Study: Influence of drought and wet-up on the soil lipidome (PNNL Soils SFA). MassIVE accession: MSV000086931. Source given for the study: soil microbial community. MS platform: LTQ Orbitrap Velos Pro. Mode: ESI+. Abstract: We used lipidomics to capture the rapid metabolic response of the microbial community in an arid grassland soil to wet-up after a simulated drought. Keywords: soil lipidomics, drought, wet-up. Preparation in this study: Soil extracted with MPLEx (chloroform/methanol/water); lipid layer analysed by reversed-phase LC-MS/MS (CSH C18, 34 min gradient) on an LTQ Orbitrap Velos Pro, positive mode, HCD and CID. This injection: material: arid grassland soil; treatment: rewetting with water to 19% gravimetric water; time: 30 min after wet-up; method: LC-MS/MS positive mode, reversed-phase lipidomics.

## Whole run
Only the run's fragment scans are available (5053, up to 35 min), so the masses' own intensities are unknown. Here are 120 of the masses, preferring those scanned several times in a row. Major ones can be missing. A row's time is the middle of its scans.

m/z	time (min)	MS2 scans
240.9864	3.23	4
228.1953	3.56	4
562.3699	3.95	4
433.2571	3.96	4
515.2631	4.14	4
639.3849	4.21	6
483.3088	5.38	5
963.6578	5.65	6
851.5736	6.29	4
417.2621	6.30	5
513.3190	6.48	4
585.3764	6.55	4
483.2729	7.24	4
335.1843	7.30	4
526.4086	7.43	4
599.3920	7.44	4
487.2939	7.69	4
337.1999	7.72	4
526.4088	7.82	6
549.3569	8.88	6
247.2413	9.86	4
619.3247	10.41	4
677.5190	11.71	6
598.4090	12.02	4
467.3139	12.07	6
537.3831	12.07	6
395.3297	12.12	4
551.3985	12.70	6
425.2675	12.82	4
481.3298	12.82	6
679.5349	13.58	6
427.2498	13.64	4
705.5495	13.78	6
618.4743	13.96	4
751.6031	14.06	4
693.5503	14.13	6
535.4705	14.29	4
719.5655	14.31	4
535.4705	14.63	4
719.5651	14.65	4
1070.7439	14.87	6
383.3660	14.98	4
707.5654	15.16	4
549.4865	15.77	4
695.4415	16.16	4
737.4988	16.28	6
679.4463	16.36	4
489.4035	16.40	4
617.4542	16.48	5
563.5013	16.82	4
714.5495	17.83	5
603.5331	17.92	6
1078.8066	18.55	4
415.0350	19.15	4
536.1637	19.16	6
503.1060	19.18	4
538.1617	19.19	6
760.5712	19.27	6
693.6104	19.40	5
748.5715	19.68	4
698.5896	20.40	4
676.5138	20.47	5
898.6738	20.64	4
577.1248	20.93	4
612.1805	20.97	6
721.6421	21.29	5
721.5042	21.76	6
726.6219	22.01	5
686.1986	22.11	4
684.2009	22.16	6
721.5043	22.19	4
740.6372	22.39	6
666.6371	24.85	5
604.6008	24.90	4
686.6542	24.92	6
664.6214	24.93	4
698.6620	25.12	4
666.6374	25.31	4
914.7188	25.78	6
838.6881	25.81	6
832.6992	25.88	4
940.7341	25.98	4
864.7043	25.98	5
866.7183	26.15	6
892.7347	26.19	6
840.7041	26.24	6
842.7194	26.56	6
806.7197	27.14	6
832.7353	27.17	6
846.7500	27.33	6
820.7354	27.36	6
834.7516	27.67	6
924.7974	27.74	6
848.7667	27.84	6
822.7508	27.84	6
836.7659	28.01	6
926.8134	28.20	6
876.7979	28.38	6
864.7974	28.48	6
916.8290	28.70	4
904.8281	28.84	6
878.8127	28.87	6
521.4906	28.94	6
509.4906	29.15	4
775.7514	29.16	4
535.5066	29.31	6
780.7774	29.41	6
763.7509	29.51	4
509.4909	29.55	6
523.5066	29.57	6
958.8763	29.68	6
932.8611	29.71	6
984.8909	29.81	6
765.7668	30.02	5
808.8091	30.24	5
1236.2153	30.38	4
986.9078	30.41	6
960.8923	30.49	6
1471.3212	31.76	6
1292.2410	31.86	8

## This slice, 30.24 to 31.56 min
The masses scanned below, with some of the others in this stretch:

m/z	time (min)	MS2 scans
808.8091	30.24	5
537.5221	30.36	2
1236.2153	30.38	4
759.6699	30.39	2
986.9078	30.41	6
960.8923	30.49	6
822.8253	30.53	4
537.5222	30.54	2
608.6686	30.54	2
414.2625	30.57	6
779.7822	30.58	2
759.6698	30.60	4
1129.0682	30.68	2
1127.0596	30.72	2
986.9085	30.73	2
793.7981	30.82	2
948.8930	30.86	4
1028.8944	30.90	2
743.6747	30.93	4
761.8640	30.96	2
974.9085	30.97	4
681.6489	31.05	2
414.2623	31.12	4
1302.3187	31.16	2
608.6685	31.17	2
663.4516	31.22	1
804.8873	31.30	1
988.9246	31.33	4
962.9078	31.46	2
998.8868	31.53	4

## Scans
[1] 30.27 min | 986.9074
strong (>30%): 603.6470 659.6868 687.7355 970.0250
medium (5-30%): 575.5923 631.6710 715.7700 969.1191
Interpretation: Ion C63H120NO6+, likely [M+NH4]+ of C63H116O6; structure open.

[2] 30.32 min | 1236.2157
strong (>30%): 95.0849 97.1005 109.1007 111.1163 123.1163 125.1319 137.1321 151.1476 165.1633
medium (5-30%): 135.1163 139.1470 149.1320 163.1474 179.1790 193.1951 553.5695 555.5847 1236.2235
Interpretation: Small ions: 165.1633 C12H21+, 163.1474 C12H19+, 151.1476 C11H19+, 149.1320 C11H17+, 139.1470 C10H19+, 137.1321 C10H17+, 135.1163 C10H15+, 125.1319 C9H17+, 123.1163 C9H15+, 111.1163 C8H15+, 109.1007 C8H13+, 97.1005 C7H13+, 95.0849 C7H11+. No confident formula. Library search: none.

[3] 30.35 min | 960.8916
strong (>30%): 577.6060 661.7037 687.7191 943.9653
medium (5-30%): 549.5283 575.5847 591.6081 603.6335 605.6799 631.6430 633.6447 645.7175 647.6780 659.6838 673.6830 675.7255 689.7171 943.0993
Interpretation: Tentative composition C61H118NO6+.

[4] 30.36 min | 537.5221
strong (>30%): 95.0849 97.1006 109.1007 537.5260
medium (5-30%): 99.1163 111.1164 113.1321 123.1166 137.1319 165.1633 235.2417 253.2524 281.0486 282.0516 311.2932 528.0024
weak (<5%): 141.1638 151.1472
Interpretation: Candidate ion formulas, none certain: C35H69O3+, score 0.86. If right, neutral C35H68O3, [M+H]+. Under C35H69O3+: fragment formulas: 311.2932 C20H39O2+, 253.2524 C17H33O+, 235.2417 C17H31+, 165.1633 C12H21+, 151.1472 C11H19+, 141.1638 C10H21+, 137.1319 C10H17+, 123.1166 C9H15+, 113.1321 C8H17+, 111.1164 C8H15+, 109.1007 C8H13+, 99.1163 C7H15+, 97.1006 C7H13+, 95.0849 C7H11+. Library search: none.

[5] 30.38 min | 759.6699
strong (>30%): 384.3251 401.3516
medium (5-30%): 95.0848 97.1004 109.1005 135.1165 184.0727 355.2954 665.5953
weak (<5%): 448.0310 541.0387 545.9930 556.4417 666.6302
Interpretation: Small ions: 135.1165 C10H15+, 109.1005 C8H13+, 97.1004 C7H13+, 95.0848 C7H11+. Candidate ion formulas, none certain: C44H92N2O5P+, score 0.15. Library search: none.

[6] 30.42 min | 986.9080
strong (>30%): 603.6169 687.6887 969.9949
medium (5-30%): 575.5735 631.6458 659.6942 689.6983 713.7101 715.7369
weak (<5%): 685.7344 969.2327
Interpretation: Tentative composition C63H120NO6+.

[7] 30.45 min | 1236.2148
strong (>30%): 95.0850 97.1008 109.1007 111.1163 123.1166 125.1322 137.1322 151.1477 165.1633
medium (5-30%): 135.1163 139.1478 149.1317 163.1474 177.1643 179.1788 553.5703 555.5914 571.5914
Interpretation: Small ions: 165.1633 C12H21+, 163.1474 C12H19+, 151.1477 C11H19+, 149.1317 C11H17+, 139.1478 C10H19+, 137.1322 C10H17+, 135.1163 C10H15+, 125.1322 C9H17+, 123.1166 C9H15+, 111.1163 C8H15+, 109.1007 C8H13+, 97.1008 C7H13+, 95.0850 C7H11+. No confident formula. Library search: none.

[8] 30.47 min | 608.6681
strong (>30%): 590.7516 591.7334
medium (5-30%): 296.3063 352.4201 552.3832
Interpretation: Likely inorganic or metal-containing ion. A better scan would help confirm this.

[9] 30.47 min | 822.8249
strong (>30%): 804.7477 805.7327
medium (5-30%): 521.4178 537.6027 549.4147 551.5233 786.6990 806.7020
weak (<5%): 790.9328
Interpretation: Tentative composition C53H108NO4+. A better scan would help confirm this.

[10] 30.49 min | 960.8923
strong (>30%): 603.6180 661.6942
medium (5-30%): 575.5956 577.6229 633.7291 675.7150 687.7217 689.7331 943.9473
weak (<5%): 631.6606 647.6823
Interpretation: Tentative composition C61H118NO6+.

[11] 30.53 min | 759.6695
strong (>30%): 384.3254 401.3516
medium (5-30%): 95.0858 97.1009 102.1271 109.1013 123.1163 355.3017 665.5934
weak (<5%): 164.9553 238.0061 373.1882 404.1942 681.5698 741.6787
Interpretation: Small ions: 123.1163 C9H15+, 109.1013 C8H13+, 102.1271 C6H16N+, 97.1009 C7H13+. No confident formula. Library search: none.

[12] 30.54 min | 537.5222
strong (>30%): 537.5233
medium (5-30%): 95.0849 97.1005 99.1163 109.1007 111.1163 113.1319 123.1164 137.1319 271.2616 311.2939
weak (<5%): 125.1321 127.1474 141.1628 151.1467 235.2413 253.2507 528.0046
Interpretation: Candidate ion formulas, none certain: C35H69O3+, score 0.89. If right, neutral C35H68O3, [M+H]+. Under C35H69O3+: fragment formulas: 311.2939 C20H39O2+, 271.2616 C17H35O2+, 253.2507 C17H33O+, 235.2413 C17H31+, 151.1467 C11H19+, 141.1628 C10H21+, 137.1319 C10H17+, 127.1474 C9H19+, 125.1321 C9H17+, 123.1164 C9H15+, 113.1319 C8H17+, 111.1163 C8H15+, 109.1007 C8H13+, 99.1163 C7H15+, 97.1005 C7H13+, 95.0849 C7H11+. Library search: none.

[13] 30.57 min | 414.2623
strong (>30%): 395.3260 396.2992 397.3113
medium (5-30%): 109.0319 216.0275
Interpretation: Ion formula C25H36NO4+; adduct and structure open. A better scan would help confirm this. Much of the strong signal is not assigned to this ion.

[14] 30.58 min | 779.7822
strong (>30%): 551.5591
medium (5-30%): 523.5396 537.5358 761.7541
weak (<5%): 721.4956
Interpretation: Tentative composition C51H103O4+. A better scan would help confirm this. Much of the strong signal is not assigned to this ion.

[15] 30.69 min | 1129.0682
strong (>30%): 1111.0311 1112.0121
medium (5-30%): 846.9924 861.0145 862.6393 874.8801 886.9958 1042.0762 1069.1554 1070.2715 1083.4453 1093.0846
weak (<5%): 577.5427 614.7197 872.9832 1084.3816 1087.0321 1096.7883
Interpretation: Tentative composition C73H140NO6+. What was isolated is the M+2 isotope of that ion.

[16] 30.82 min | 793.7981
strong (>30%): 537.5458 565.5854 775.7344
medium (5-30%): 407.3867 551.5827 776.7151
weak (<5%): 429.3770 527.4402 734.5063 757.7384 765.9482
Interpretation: Tentative composition C52H105O4+. A better scan would help confirm this.

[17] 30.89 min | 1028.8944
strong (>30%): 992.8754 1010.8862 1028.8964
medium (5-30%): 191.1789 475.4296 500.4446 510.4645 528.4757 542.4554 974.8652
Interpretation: Losses from the precursor: H2O to 1010.8862, 2 H2O to 992.8754. No confident formula. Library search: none.

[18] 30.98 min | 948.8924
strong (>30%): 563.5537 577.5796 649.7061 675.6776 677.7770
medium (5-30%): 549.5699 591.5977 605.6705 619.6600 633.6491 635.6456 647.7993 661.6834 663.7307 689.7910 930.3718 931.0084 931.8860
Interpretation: Ion formula C60H118NO6+; adduct and structure open.

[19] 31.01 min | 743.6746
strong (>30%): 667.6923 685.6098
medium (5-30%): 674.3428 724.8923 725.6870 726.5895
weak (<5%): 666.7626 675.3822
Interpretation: Tentative composition C49H88N2NaO+. A better scan would help confirm this.
Annotated peaks:
685.6098 C46H80NNaO+•

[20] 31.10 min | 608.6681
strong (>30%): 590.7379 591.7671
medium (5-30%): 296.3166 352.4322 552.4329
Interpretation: Likely inorganic or metal-containing ion. A better scan would help confirm this.

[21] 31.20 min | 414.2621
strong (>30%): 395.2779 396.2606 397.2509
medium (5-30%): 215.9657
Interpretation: Ion formula C25H36NO4+; adduct and structure open. A better scan would help confirm this. Much of the strong signal is not assigned to this ion.

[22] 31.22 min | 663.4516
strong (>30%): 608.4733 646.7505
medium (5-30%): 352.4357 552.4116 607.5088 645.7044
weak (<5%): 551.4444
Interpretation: Ion formula C42H64O4P+; adduct and structure open. A better scan would help confirm this. Much of the strong signal is not assigned to this ion.

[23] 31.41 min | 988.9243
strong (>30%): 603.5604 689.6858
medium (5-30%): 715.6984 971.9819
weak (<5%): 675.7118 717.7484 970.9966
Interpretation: Tentative composition C63H122NO6+. A better scan would help confirm this.

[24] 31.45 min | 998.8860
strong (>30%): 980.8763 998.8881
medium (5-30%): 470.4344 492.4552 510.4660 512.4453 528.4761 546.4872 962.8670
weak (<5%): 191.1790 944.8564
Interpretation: Losses from the precursor: H2O to 980.8763, 2 H2O to 962.8670. No confident formula. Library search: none.

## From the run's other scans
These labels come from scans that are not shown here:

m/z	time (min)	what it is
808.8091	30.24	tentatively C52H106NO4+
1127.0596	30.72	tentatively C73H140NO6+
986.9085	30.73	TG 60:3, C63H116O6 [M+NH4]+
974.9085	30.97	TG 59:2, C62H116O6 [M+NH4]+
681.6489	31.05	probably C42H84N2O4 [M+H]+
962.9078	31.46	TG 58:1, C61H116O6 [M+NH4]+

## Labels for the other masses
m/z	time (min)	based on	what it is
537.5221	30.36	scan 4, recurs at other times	unknown (perhaps background, or a peak's tail)
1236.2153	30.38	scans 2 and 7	unknown
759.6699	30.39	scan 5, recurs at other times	unknown (perhaps background, or a peak's tail)
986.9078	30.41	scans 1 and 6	probably C63H116O6 [M+NH4]+
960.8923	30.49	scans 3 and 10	tentatively C61H118NO6+
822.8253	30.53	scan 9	tentatively C53H108NO4+
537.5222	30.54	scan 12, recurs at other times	unknown (perhaps background, or a peak's tail)
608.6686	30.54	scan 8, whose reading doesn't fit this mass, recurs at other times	unknown (perhaps background, or a peak's tail)
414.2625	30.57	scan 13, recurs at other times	probably C25H36NO4+ (the spectrum may be mixed) (perhaps background, or a peak's tail)
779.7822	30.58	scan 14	tentatively C51H103O4+ (the spectrum may be mixed)
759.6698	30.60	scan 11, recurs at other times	unknown (perhaps background, or a peak's tail)
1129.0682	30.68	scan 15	perhaps an isotope peak of C73H140NO6+
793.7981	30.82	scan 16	tentatively C52H105O4+
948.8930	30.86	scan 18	probably C60H118NO6+
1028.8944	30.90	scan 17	unknown
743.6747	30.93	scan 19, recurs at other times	tentatively C49H88N2NaO+ (perhaps background, or a peak's tail)
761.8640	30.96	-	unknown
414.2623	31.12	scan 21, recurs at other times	probably C25H36NO4+ (the spectrum may be mixed) (perhaps background, or a peak's tail)
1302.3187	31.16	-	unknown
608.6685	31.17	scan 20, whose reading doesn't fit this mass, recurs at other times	unknown (perhaps background, or a peak's tail)
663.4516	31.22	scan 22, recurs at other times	probably C42H64O4P+ (the spectrum may be mixed) (perhaps background, or a peak's tail)
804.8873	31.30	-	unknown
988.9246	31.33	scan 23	tentatively C63H122NO6+
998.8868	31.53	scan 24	unknown